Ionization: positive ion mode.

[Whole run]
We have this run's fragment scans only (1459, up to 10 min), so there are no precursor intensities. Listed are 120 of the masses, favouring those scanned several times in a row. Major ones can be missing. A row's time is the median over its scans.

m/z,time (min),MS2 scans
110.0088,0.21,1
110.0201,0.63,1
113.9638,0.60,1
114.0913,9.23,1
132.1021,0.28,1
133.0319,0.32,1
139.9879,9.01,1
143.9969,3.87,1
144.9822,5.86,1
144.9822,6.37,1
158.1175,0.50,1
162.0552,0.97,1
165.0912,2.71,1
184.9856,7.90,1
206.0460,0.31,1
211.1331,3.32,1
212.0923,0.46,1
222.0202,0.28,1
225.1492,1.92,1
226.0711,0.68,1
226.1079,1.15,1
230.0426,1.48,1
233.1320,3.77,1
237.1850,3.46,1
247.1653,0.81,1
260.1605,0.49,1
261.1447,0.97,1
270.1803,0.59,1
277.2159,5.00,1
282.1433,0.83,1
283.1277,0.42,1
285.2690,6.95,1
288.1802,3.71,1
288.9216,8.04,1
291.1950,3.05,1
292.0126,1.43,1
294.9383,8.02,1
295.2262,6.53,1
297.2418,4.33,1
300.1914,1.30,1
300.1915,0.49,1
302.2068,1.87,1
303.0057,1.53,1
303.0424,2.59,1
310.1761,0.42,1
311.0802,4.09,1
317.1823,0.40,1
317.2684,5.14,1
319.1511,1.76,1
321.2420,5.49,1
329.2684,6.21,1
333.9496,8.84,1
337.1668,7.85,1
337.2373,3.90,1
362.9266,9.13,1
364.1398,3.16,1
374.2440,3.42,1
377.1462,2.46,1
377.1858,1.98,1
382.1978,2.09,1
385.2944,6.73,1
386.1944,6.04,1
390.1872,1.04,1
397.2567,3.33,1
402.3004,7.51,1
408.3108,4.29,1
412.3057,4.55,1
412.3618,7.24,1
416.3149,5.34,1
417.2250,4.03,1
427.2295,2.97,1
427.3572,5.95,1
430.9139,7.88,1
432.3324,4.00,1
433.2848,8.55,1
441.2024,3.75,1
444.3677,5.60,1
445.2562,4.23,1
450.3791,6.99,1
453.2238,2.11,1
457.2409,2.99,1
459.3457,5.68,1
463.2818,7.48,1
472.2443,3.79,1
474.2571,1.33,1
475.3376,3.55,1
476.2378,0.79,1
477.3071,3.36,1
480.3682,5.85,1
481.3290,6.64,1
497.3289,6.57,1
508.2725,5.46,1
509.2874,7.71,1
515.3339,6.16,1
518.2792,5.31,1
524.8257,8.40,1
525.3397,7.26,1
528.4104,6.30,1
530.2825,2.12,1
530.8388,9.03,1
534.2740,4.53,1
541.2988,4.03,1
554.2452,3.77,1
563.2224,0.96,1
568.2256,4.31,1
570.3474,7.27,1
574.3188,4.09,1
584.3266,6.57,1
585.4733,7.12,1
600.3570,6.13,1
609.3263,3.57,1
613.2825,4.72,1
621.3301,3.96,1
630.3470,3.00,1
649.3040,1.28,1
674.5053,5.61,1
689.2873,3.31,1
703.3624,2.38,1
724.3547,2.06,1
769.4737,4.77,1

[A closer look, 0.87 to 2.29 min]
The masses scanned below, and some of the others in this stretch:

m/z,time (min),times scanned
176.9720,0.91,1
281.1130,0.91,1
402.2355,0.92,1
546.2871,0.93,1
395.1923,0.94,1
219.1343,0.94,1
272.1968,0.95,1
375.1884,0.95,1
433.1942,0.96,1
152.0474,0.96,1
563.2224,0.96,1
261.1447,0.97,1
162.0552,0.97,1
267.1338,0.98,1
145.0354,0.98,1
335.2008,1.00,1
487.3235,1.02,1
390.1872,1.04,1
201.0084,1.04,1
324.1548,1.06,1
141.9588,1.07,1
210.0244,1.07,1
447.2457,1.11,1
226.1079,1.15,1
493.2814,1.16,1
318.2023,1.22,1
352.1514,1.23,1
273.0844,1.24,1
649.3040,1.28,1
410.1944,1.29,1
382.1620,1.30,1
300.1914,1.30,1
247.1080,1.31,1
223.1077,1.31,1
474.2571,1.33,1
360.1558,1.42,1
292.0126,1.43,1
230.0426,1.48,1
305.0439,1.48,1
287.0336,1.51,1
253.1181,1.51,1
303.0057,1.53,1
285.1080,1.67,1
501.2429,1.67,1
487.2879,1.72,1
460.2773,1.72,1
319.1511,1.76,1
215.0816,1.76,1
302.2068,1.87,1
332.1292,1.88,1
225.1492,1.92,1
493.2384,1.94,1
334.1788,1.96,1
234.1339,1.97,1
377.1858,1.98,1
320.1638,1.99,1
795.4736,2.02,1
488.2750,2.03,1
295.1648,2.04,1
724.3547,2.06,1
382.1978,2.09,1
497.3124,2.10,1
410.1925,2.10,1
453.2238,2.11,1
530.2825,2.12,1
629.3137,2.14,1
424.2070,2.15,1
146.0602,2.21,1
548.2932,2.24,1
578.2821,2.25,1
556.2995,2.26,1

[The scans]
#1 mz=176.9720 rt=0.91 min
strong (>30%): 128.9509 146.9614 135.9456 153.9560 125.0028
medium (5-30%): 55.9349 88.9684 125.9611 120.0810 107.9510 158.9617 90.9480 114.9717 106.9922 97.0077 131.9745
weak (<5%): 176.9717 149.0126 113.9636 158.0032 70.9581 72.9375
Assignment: Likely inorganic or metal-containing ion.

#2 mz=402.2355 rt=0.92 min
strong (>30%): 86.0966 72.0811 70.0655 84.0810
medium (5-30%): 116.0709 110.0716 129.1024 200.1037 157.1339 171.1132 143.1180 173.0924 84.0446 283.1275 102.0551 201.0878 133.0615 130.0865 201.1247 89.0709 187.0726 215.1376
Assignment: Tentative composition C17H32N5O6+. This ion alone may not settle the call.
Assigned peaks:
201.1247 C9H17N2O3+
201.0878 C8H13N2O4+
200.1037 C8H14N3O3+
187.0726 C7H11N2O4+
173.0924 C7H13N2O3+
171.1132 C8H15N2O2+
157.1339 C8H17N2O+
143.1180 C7H15N2O+
133.0615 C4H9N2O3+
130.0865 C6H12NO2+
129.1024 C6H13N2O+
116.0709 C5H10NO2+
110.0716 C5H8N3+
102.0551 C4H8NO2+
89.0709 C3H9N2O+
86.0966 C5H12N+
84.0810 C5H10N+
84.0446 C4H6NO+
72.0811 C4H10N+
70.0655 C4H8N+

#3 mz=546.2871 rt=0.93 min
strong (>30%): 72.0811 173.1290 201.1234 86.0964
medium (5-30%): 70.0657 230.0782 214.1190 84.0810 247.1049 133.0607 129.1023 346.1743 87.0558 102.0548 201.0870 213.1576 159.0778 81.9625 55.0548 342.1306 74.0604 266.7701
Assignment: By mass alone: 102.0548 C4H8NO2+, 87.0558 C3H7N2O+, 86.0964 C5H12N+, 84.0810 C5H10N+, 74.0604 C3H8NO+, 72.0811 C4H10N+, 70.0657 C4H8N+, 55.0548 C4H7+. No confident formula. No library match.

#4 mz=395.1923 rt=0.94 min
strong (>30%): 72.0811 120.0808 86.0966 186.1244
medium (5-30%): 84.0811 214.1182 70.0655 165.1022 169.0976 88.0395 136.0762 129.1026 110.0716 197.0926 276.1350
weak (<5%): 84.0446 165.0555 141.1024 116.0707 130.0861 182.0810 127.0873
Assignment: C18H27N4O6+; most likely C18H26N4O6 as [M+H]+. No structure assigned. This scan alone may not settle the call.
Assigned peaks:
276.1350 C14H18N3O3+
214.1182 C9H16N3O3+
197.0926 C9H13N2O3+
186.1244 C8H16N3O2+
182.0810 C9H12NO3+
169.0976 C8H13N2O2+
165.1022 C9H13N2O+
165.0555 C9H9O3+
141.1024 C7H13N2O+
136.0762 C8H10NO+
130.0861 C6H12NO2+
129.1026 C6H13N2O+
127.0873 C6H11N2O+
120.0808 C8H10N+
116.0707 C5H10NO2+
110.0716 C5H8N3+
88.0395 C3H6NO2+
86.0966 C5H12N+
84.0811 C5H10N+
84.0446 C4H6NO+
72.0811 C4H10N+
70.0655 C4H8N+
Candidates for C18H26N4O6 [M+H]+, with the chance of each:
Val-Asn-Tyr, CC(C)C(N)C(=O)NC(CC(N)=O)C(=O)NC(Cc1ccc(O)cc1)C(=O)O, p=0.23
something else, p=0.77

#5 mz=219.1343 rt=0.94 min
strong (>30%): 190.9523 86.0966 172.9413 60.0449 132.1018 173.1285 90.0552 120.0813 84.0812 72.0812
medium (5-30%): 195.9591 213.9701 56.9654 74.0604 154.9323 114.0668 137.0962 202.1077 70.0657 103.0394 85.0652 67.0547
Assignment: Ion formula C9H19N2O4+; adduct and structure open. Class: Carboxylic acids and derivatives.
Assigned peaks:
202.1077 C9H16NO4+ (NH3 lost)
173.1285 C8H17N2O2+ (CH2O2 lost)
132.1018 C6H14NO2+ (C3H5NO2 lost)
120.0813 C8H10N+
103.0394 C4H7O3+
90.0552 C3H8NO2+
86.0966 C5H12N+
85.0652 C5H9O+
84.0812 C5H10N+
74.0604 C3H8NO+
72.0812 C4H10N+
70.0657 C4H8N+
67.0547 C5H7+
60.0449 C2H6NO+

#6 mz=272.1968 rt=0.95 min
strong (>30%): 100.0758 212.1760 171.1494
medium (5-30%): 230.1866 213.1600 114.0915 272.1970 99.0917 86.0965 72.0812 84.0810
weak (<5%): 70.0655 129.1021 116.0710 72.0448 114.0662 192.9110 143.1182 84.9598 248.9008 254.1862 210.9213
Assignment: Tentatively N-[4-[3-acetamidopropyl(acetyl)amino]butyl]acetamide, CC(=O)NCCCCN(CCCNC(C)=O)C(C)=O (C13H25N3O3, [M+H]+). Class: Carboxylic acids and derivatives.
Assigned peaks:
272.1970 precursor
230.1866 C11H24N3O2+ (C2H2O lost)
213.1600 C11H21N2O2+ (C2H5NO lost)
212.1760 C11H22N3O+ (C2H4O2 lost)
171.1494 C9H19N2O+
114.0915 C6H12NO+
100.0758 C5H10NO+
99.0917 C5H11N2+
86.0965 C5H12N+
84.0810 C5H10N+
72.0812 C4H10N+
70.0655 C4H8N+
Candidates for C13H25N3O3 [M+H]+, with the chance of each:
N-[4-[3-acetamidopropyl(acetyl)amino]butyl]acetamide, CC(=O)NCCCCN(CCCNC(C)=O)C(C)=O, p=0.56
something else, p=0.44

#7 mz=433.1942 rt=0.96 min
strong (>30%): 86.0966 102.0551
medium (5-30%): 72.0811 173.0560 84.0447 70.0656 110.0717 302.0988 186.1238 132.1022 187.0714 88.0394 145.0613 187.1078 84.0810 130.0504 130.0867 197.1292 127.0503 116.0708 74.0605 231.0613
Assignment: Tentative composition C17H29N4O9+.
Assigned peaks:
302.0988 C11H16N3O7+
231.0613 C8H11N2O6+
197.1292 C10H17N2O2+
187.1078 C8H15N2O3+
187.0714 C7H11N2O4+
186.1238 C8H16N3O2+
173.0560 C6H9N2O4+
145.0613 C5H9N2O3+
132.1022 C6H14NO2+
130.0867 C6H12NO2+
130.0504 C5H8NO3+
127.0503 C5H7N2O2+
116.0708 C5H10NO2+
110.0717 C5H8N3+
102.0551 C4H8NO2+
88.0394 C3H6NO2+
86.0966 C5H12N+
84.0810 C5H10N+
84.0447 C4H6NO+
74.0605 C3H8NO+
72.0811 C4H10N+
70.0656 C4H8N+

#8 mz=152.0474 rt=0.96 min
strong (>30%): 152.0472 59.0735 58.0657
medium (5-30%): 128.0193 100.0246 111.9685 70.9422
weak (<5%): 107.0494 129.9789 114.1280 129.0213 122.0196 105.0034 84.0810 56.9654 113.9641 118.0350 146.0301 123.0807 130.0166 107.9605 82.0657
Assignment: Tentative composition C6H11KNO+. This ion alone may not settle the call.
Assigned peaks:
152.0472 precursor
84.0810 C5H10N+ (CHKO lost)
58.0657 C3H8N+ (C3H3KO lost)

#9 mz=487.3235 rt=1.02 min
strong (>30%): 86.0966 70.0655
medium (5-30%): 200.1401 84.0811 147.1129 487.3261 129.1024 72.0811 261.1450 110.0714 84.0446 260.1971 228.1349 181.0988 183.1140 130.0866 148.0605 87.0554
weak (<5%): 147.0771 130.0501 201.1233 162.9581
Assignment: C22H43N6O6+; most likely C22H42N6O6 as [M+H]+. No structure assigned. This scan alone may not settle the call.
Assigned peaks:
487.3261 precursor
260.1971 C12H26N3O3+
228.1349 C10H18N3O3+
201.1233 C9H17N2O3+
200.1401 C9H18N3O2+
183.1140 C9H15N2O2+
148.0605 C5H10NO4+
147.1129 C6H15N2O2+
147.0771 C5H11N2O3+
130.0866 C6H12NO2+
130.0501 C5H8NO3+
129.1024 C6H13N2O+
110.0714 C5H8N3+
87.0554 C3H7N2O+
86.0966 C5H12N+
84.0811 C5H10N+
84.0446 C4H6NO+
72.0811 C4H10N+
70.0655 C4H8N+

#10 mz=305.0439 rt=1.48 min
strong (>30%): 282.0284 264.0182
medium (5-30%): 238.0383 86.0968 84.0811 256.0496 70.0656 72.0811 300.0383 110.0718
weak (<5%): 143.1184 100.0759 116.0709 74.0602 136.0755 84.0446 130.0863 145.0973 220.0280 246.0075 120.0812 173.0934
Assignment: By mass alone: 86.0968 C5H12N+, 84.0811 C5H10N+, 72.0811 C4H10N+, 70.0656 C4H8N+. No confident formula. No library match.

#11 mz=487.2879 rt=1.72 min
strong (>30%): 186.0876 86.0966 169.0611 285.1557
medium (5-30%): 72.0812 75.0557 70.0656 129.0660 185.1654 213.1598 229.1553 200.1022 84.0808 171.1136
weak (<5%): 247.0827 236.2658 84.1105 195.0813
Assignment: C21H39N6O7+; most likely C21H38N6O7 as [M+H]+. No structure assigned. Class: Carboxylic acids and derivatives.
Assigned peaks:
285.1557 C12H21N4O4+
229.1553 C11H21N2O3+
213.1598 C11H21N2O2+
186.0876 C7H12N3O3+
185.1654 C10H21N2O+
171.1136 C8H15N2O2+
169.0611 C7H9N2O3+
129.0660 C5H9N2O2+
86.0966 C5H12N+
84.0808 C5H10N+
75.0557 C2H7N2O+
72.0812 C4H10N+
70.0656 C4H8N+

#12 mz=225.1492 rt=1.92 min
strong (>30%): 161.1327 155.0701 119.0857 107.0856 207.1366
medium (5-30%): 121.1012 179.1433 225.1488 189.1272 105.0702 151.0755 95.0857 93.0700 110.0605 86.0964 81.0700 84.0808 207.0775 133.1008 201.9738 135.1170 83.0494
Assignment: Ion formula C13H21O3+; adduct and structure open.
Assigned peaks:
225.1488 precursor
189.1272 C13H17O+ (2 H2O lost)
179.1433 C12H19O+ (CH2O2 lost)
161.1327 C12H17+ (CH2O2 + H2O lost)
155.0701 C8H11O3+ (C5H10 lost)
151.0755 C9H11O2+ (C4H10O lost)
135.1170 C10H15+ (C3H6O3 lost)
133.1008 C10H13+ (C3H8O3 lost)
121.1012 C9H13+
119.0857 C9H11+
107.0856 C8H11+
105.0702 C8H9+
95.0857 C7H11+
93.0700 C7H9+
83.0494 C5H7O+
81.0700 C6H9+

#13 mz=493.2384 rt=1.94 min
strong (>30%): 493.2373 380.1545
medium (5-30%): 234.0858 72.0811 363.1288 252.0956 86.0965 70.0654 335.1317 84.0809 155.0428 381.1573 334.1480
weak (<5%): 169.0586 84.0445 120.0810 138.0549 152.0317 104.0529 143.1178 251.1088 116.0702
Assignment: C20H34N6NaO7+; most likely C20H34N6O7 as [M+Na]+. No structure assigned.
Assigned peaks:
493.2373 precursor
380.1545 C14H23N5NaO6+
363.1288 C14H20N4NaO6+
334.1480 C13H21N5NaO4+
234.0858 C9H13N3NaO3+
169.0586 C5H10N2NaO3+
155.0428 C4H8N2NaO3+
86.0965 C5H12N+
84.0809 C5H10N+
72.0811 C4H10N+
70.0654 C4H8N+
Candidates for C20H34N6O7 [M+Na]+, with the chance of each:
CCC(C)C(NC(=O)C(CCC(N)=O)NC(=O)C1CCCN1C(=O)C(N)CC(N)=O)C(=O)O (in silico), p=0.10
something else, p=0.90

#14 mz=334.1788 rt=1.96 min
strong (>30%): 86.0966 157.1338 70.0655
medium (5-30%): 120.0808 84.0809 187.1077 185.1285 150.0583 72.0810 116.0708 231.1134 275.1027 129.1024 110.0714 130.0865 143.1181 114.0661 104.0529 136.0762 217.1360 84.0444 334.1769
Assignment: C14H28N3O4S+; most likely C14H27N3O4S as [M+H]+. No structure assigned.
Assigned peaks:
334.1769 precursor
187.1077 C8H15N2O3+
185.1285 C9H17N2O2+
157.1338 C8H17N2O+
150.0583 C5H12NO2S+
143.1181 C7H15N2O+
136.0762 C8H10NO+
130.0865 C6H12NO2+
129.1024 C6H13N2O+
120.0808 C8H10N+
116.0708 C5H10NO2+
114.0661 C4H8N3O+
110.0714 C5H8N3+
104.0529 C4H10NS+
86.0966 C5H12N+
84.0809 C5H10N+
84.0444 C4H6NO+
72.0810 C4H10N+
70.0655 C4H8N+

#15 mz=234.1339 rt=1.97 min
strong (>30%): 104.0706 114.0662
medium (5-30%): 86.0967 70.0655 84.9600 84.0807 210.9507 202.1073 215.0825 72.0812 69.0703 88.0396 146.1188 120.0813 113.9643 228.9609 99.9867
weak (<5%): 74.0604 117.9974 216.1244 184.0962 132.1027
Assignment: C10H20NO5+; most likely C10H19NO5 as [M+H]+. No structure assigned. Class: Carboxylic acids and derivatives.
Assigned peaks:
216.1244 C10H18NO4+ (H2O lost)
202.1073 C9H16NO4+ (CH4O lost)
184.0962 C9H14NO3+
132.1027 C6H14NO2+
120.0813 C8H10N+
104.0706 C4H10NO2+
88.0396 C3H6NO2+
86.0967 C5H12N+
84.0807 C5H10N+
74.0604 C3H8NO+
72.0812 C4H10N+
70.0655 C4H8N+
69.0703 C5H9+
Candidates for C10H19NO5 [M+H]+, with the chance of each:
Methyl pantothenate, COC(=O)CCNC(=O)C(O)C(C)(C)CO, p=0.28
Hopantenic acid, CC(C)(CO)C(O)C(=O)NCCCC(=O)O, p=0.12
something else, p=0.60

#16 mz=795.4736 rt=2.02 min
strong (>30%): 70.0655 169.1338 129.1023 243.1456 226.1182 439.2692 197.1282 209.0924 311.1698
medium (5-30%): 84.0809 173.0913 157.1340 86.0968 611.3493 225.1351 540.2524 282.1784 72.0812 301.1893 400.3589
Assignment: C36H63N10O10+; most likely C36H62N10O10 as [M+H]+. No structure assigned.
Assigned peaks:
540.2524 C21H34N9O8+
400.3589 C27H46NO+
301.1893 C14H21N8+
243.1456 C10H19N4O3+
226.1182 C10H16N3O3+
225.1351 C10H17N4O2+
209.0924 C10H13N2O3+
197.1282 C10H17N2O2+
169.1338 C9H17N2O+
157.1340 C8H17N2O+
129.1023 C6H13N2O+
86.0968 C5H12N+
84.0809 C5H10N+
72.0812 C4H10N+
70.0655 C4H8N+

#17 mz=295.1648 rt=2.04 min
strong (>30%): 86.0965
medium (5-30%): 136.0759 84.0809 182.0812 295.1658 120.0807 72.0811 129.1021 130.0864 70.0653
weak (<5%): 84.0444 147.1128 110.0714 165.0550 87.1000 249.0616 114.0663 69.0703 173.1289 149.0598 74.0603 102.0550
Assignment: [M+H]+ of C15H22N2O4: H-Leu-Tyr-OH, CC(C)CC(N)C(=O)NC(Cc1ccc(O)cc1)C(=O)O, or an isomer much like it. Class: Carboxylic acids and derivatives.
Assigned peaks:
295.1658 precursor
182.0812 C9H12NO3+
147.1128 C6H15N2O2+
136.0759 C8H10NO+
130.0864 C6H12NO2+
129.1021 C6H13N2O+
120.0807 C8H10N+
86.0965 C5H12N+
84.0809 C5H10N+
84.0444 C4H6NO+
72.0811 C4H10N+
70.0653 C4H8N+
Candidates for C15H22N2O4 [M+H]+, with the chance of each:
H-Leu-Tyr-OH, CC(C)CC(N)C(=O)NC(Cc1ccc(O)cc1)C(=O)O, p=0.23
Ile-Tyr, CCC(C)C(N)C(=O)NC(Cc1ccc(O)cc1)C(=O)O, p=0.07
something else, p=0.70

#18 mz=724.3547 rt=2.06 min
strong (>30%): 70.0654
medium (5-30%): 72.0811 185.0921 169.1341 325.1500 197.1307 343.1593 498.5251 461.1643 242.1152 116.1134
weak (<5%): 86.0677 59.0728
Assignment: C32H50N7O12+; most likely C32H49N7O12 as [M+H]+. No structure assigned.
Assigned peaks:
185.0921 C8H13N2O3+
169.1341 C9H17N2O+
72.0811 C4H10N+
70.0654 C4H8N+
Candidates for C32H49N7O12 [M+H]+, with the chance of each:
CC(C)C(N)C(=O)N1CCCC1C(=O)NC(CO)C(=O)NCC(=O)NC(C(=O)NC(C(=O)NC(Cc1ccc(O)cc1)C(=O)O)C(C)O)C(C)O (in silico), p=0.13
something else, p=0.87

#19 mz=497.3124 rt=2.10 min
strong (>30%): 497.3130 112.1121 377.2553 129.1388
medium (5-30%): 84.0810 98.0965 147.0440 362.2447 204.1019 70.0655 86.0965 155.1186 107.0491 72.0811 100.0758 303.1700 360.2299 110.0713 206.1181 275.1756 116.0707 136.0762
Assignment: C28H41N4O4+; most likely C28H40N4O4 as [M+H]+. No structure assigned.
Assigned peaks:
497.3130 precursor
377.2553 C20H33N4O3+
362.2447 C20H32N3O3+
303.1700 C17H23N2O3+
275.1756 C16H23N2O2+
206.1181 C12H16NO2+
204.1019 C12H14NO2+
155.1186 C8H15N2O+
147.0440 C9H7O2+
136.0762 C8H10NO+
129.1388 C7H17N2+
116.0707 C5H10NO2+
112.1121 C7H14N+
110.0713 C5H8N3+
107.0491 C7H7O+
100.0758 C5H10NO+
98.0965 C6H12N+
86.0965 C5H12N+
84.0810 C5H10N+
72.0811 C4H10N+
70.0655 C4H8N+
Candidates for C28H40N4O4 [M+H]+, with the chance of each:
O=C1CC(c2ccc(O)cc2)NCCCNCCCCN(C(=O)CCc2ccc(O)cc2)CCCN1 (in silico), p=0.20
something else, p=0.80

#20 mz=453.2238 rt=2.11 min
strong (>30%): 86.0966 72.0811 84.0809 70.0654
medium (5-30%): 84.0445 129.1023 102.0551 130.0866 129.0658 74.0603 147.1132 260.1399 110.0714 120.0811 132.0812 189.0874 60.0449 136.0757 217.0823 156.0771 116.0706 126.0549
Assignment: By mass alone: 147.1132 C6H15N2O2+, 132.0812 C9H10N+, 130.0866 C6H12NO2+, 129.0658 C5H9N2O2+, 120.0811 C8H10N+, 116.0706 C5H10NO2+, 102.0551 C4H8NO2+, 86.0966 C5H12N+, 84.0809 C5H10N+, 84.0445 C4H6NO+, 74.0603 C3H8NO+, 72.0811 C4H10N+, 70.0654 C4H8N+, 60.0449 C2H6NO+. Tentative formulas, best first: C22H33N2O8+, score 0.44. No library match.

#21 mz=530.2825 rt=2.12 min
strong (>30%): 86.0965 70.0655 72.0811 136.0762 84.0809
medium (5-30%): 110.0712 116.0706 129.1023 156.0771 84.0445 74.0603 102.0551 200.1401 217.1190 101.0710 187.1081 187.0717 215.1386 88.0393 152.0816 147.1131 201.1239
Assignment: C23H40N5O9+; most likely C23H39N5O9 as [M+H]+. No structure assigned. This scan alone may not settle the call.
Assigned peaks:
217.1190 C9H17N2O4+
215.1386 C10H19N2O3+
201.1239 C9H17N2O3+
200.1401 C9H18N3O2+
187.1081 C8H15N2O3+
187.0717 C7H11N2O4+
156.0771 C6H10N3O2+
152.0816 C7H10N3O+
147.1131 C6H15N2O2+
136.0762 C8H10NO+
129.1023 C6H13N2O+
116.0706 C5H10NO2+
110.0712 C5H8N3+
102.0551 C4H8NO2+
101.0710 C4H9N2O+
88.0393 C3H6NO2+
86.0965 C5H12N+
84.0809 C5H10N+
84.0445 C4H6NO+
74.0603 C3H8NO+
72.0811 C4H10N+
70.0655 C4H8N+

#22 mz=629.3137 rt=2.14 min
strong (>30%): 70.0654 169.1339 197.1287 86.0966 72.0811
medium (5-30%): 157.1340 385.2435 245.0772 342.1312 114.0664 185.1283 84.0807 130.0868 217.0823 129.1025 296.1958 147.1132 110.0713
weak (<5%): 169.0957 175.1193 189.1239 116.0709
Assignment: C27H45N6O11+; most likely C27H44N6O11 as [M+H]+. No structure assigned. Class: Polypeptides.
Assigned peaks:
342.1312 C14H20N3O7+
197.1287 C10H17N2O2+
189.1239 C8H17N2O3+
185.1283 C9H17N2O2+
175.1193 C6H15N4O2+
169.1339 C9H17N2O+
157.1340 C8H17N2O+
147.1132 C6H15N2O2+
130.0868 C6H12NO2+
129.1025 C6H13N2O+
114.0664 C4H8N3O+
110.0713 C5H8N3+
86.0966 C5H12N+
84.0807 C5H10N+
72.0811 C4H10N+
70.0654 C4H8N+
Candidates for C27H44N6O11 [M+H]+, with the chance of each:
CC(NC(=O)C(NC(=O)C(NC(=O)C1CCCN1C(=O)C(CCC(=O)O)NC(=O)C(N)CC(=O)O)C(C)C)C(C)C)C(=O)O (in silico), p=0.13
something else, p=0.87

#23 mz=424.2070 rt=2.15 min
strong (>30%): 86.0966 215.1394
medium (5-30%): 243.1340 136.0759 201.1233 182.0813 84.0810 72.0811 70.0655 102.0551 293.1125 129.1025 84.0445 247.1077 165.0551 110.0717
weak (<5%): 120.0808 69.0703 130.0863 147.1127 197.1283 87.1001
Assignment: Tentatively Glu-Leu-Tyr, CC(C)CC(NC(=O)C(N)CCC(=O)O)C(=O)NC(Cc1ccc(O)cc1)C(=O)O or a related isomer (C20H29N3O7, [M+H]+). Class: Polypeptides.
Assigned peaks:
293.1125 C14H17N2O5+
247.1077 C13H15N2O3+
243.1340 C11H19N2O4+
215.1394 C10H19N2O3+
201.1233 C9H17N2O3+
197.1283 C10H17N2O2+
182.0813 C9H12NO3+
165.0551 C9H9O3+
147.1127 C6H15N2O2+
136.0759 C8H10NO+
130.0863 C6H12NO2+
129.1025 C6H13N2O+
120.0808 C8H10N+
110.0717 C5H8N3+
102.0551 C4H8NO2+
86.0966 C5H12N+
84.0810 C5H10N+
84.0445 C4H6NO+
72.0811 C4H10N+
70.0655 C4H8N+
69.0703 C5H9+
Candidates for C20H29N3O7 [M+H]+, with the chance of each:
Glu-Leu-Tyr, CC(C)CC(NC(=O)C(N)CCC(=O)O)C(=O)NC(Cc1ccc(O)cc1)C(=O)O, p=0.07
Leu-Glu-Tyr, CC(C)CC(N)C(=O)NC(CCC(=O)O)C(=O)NC(Cc1ccc(O)cc1)C(=O)O, p=0.05
Glu-Ile-Tyr, CCC(C)C(NC(=O)C(N)CCC(=O)O)C(=O)NC(Cc1ccc(O)cc1)C(=O)O, p=0.04
Ile-Glu-Tyr, CCC(C)C(N)C(=O)NC(CCC(=O)O)C(=O)NC(Cc1ccc(O)cc1)C(=O)O, p=0.03
something else, p=0.81

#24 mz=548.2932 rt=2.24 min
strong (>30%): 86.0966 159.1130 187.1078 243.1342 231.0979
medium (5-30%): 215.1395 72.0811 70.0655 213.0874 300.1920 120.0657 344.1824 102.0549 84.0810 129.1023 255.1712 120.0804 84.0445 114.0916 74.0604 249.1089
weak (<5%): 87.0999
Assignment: C23H42N5O10+; most likely C23H41N5O10 as [M+H]+. No structure assigned. Class: Carboxylic acids and derivatives.
Assigned peaks:
344.1824 C15H26N3O6+
300.1920 C14H26N3O4+
255.1712 C13H23N2O3+
249.1089 C9H17N2O6+
243.1342 C11H19N2O4+
231.0979 C9H15N2O5+
215.1395 C10H19N2O3+
213.0874 C9H13N2O4+
187.1078 C8H15N2O3+
159.1130 C7H15N2O2+
129.1023 C6H13N2O+
120.0804 C8H10N+
120.0657 C4H10NO3+
114.0916 C6H12NO+
102.0549 C4H8NO2+
86.0966 C5H12N+
84.0810 C5H10N+
84.0445 C4H6NO+
74.0604 C3H8NO+
72.0811 C4H10N+
70.0655 C4H8N+
Candidates for C23H41N5O10 [M+H]+, with the chance of each:
CC(C)CC(NC(=O)C(NC(=O)C(N)CO)C(C)C)C(=O)NC(CCC(=O)O)C(=O)NC(C(=O)O)C(C)O (in silico), p=0.14
something else, p=0.86

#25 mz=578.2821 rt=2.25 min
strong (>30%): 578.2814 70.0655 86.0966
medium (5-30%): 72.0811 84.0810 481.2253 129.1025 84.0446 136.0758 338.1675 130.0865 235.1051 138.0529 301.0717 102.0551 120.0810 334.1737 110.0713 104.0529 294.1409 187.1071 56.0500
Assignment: C25H41N5NaO9+; most likely C25H41N5O9 as [M+Na]+. No structure assigned. Class: Polypeptides. This ion alone may not settle the call.
Assigned peaks:
578.2814 precursor
481.2253 C20H34N4NaO8+ (C5H7NO lost)
294.1409 C9H20N5O6+
187.1071 C8H15N2O3+
138.0529 C5H9NNaO2+
136.0758 C8H10NO+
130.0865 C6H12NO2+
129.1025 C6H13N2O+
120.0810 C8H10N+
110.0713 C5H8N3+
102.0551 C4H8NO2+
86.0966 C5H12N+
84.0810 C5H10N+
84.0446 C4H6NO+
72.0811 C4H10N+
70.0655 C4H8N+
56.0500 C3H6N+

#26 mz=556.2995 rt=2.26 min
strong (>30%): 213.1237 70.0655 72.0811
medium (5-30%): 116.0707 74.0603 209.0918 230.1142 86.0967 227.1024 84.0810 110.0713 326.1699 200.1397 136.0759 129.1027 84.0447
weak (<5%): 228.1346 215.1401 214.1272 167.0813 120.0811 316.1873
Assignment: Elutes with scan 25, and together they fit one molecule, C25H41N5O9, as [M+Na]+ there and [M+H]+ here. The ion is then C25H42N5O9+.
Assigned peaks:
326.1699 C15H24N3O5+
230.1142 C9H16N3O4+
228.1346 C10H18N3O3+
227.1024 C10H15N2O4+
215.1401 C10H19N2O3+
213.1237 C10H17N2O3+
209.0918 C10H13N2O3+
200.1397 C9H18N3O2+
136.0759 C8H10NO+
129.1027 C6H13N2O+
116.0707 C5H10NO2+
110.0713 C5H8N3+
86.0967 C5H12N+
84.0810 C5H10N+
84.0447 C4H6NO+
74.0603 C3H8NO+
72.0811 C4H10N+
70.0655 C4H8N+
Candidates for C25H41N5O9 [M+H]+, with the chance of each:
CC(=O)NC(C(=O)NC(C(=O)NC(C(=O)N1CCCC1C(=O)N1CCCC1C(=O)O)C(C)C)C(C)O)C(C)O (in silico), p=0.20
something else, p=0.80

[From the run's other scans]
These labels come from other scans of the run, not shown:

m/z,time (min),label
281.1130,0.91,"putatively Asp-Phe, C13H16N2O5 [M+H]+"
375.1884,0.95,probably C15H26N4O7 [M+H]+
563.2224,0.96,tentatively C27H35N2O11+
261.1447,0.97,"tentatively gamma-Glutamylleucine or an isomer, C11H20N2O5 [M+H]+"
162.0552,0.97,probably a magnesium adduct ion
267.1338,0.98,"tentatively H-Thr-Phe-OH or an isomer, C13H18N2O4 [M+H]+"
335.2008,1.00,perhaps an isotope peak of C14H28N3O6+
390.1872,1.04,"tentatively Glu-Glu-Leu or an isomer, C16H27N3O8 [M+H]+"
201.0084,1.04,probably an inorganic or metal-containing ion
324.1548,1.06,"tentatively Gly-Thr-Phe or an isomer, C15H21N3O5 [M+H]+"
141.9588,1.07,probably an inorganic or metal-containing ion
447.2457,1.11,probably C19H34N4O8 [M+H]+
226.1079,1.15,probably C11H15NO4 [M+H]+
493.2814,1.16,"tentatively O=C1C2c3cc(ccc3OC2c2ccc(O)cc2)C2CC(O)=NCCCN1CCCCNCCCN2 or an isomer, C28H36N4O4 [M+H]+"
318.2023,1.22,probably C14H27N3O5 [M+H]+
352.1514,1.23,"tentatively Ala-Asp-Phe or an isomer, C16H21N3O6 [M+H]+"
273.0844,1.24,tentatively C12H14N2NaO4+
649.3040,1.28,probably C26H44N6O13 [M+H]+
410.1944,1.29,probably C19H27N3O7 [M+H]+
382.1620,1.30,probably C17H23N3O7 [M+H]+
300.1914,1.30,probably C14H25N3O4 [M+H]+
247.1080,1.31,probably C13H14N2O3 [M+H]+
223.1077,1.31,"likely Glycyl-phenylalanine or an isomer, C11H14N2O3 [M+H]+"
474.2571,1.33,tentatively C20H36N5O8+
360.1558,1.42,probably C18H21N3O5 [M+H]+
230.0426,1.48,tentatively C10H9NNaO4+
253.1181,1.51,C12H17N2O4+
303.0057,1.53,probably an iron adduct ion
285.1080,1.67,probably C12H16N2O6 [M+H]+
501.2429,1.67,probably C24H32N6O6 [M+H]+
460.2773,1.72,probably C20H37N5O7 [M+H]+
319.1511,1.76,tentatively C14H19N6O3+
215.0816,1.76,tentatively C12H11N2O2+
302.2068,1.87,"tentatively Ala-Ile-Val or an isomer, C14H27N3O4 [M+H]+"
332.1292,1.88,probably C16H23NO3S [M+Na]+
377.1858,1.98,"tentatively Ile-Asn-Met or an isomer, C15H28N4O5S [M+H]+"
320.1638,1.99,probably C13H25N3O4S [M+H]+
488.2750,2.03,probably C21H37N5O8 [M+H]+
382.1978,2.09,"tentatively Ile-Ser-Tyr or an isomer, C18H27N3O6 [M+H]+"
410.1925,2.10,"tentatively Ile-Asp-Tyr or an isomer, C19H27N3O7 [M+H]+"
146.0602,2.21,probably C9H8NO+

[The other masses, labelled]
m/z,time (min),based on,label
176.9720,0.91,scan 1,probably an inorganic or metal-containing ion
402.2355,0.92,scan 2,tentatively C17H32N5O6+
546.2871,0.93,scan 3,unassigned
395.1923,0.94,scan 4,probably C18H26N4O6 [M+H]+
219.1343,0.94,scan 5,C9H19N2O4+
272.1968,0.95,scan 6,"tentatively N-[4-[3-acetamidopropyl(acetyl)amino]butyl]acetamide, C13H25N3O3 [M+H]+"
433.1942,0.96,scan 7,tentatively C17H29N4O9+
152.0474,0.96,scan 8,tentatively C6H11KNO+
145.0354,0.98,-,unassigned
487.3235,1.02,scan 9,probably C22H42N6O6 [M+H]+
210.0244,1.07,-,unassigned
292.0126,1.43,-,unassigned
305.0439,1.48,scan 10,unassigned
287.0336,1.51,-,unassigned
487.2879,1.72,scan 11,probably C21H38N6O7 [M+H]+
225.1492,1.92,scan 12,C13H21O3+
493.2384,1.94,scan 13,probably C20H34N6O7 [M+Na]+
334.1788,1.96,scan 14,probably C14H27N3O4S [M+H]+
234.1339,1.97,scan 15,probably C10H19NO5 [M+H]+
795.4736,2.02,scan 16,probably C36H62N10O10 [M+H]+
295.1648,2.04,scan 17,"H-Leu-Tyr-OH or an isomer, C15H22N2O4 [M+H]+"
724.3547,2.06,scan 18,probably C32H49N7O12 [M+H]+
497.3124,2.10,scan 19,probably C28H40N4O4 [M+H]+
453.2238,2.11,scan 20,unassigned
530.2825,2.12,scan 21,probably C23H39N5O9 [M+H]+
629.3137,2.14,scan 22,probably C27H44N6O11 [M+H]+
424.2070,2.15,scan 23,"tentatively Glu-Leu-Tyr or an isomer, C20H29N3O7 [M+H]+"
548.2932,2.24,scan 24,probably C23H41N5O10 [M+H]+
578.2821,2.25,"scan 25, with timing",probably [M+Na]+ of the molecule that gives 556.2995 (C25H41N5O9)
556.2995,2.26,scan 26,probably C25H41N5O9 [M+H]+

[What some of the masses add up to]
- At 2.26 min, 2 masses probably come from one molecule, C25H41N5O9: 556.2995 [M+H]+ and 578.2821 [M+Na]+.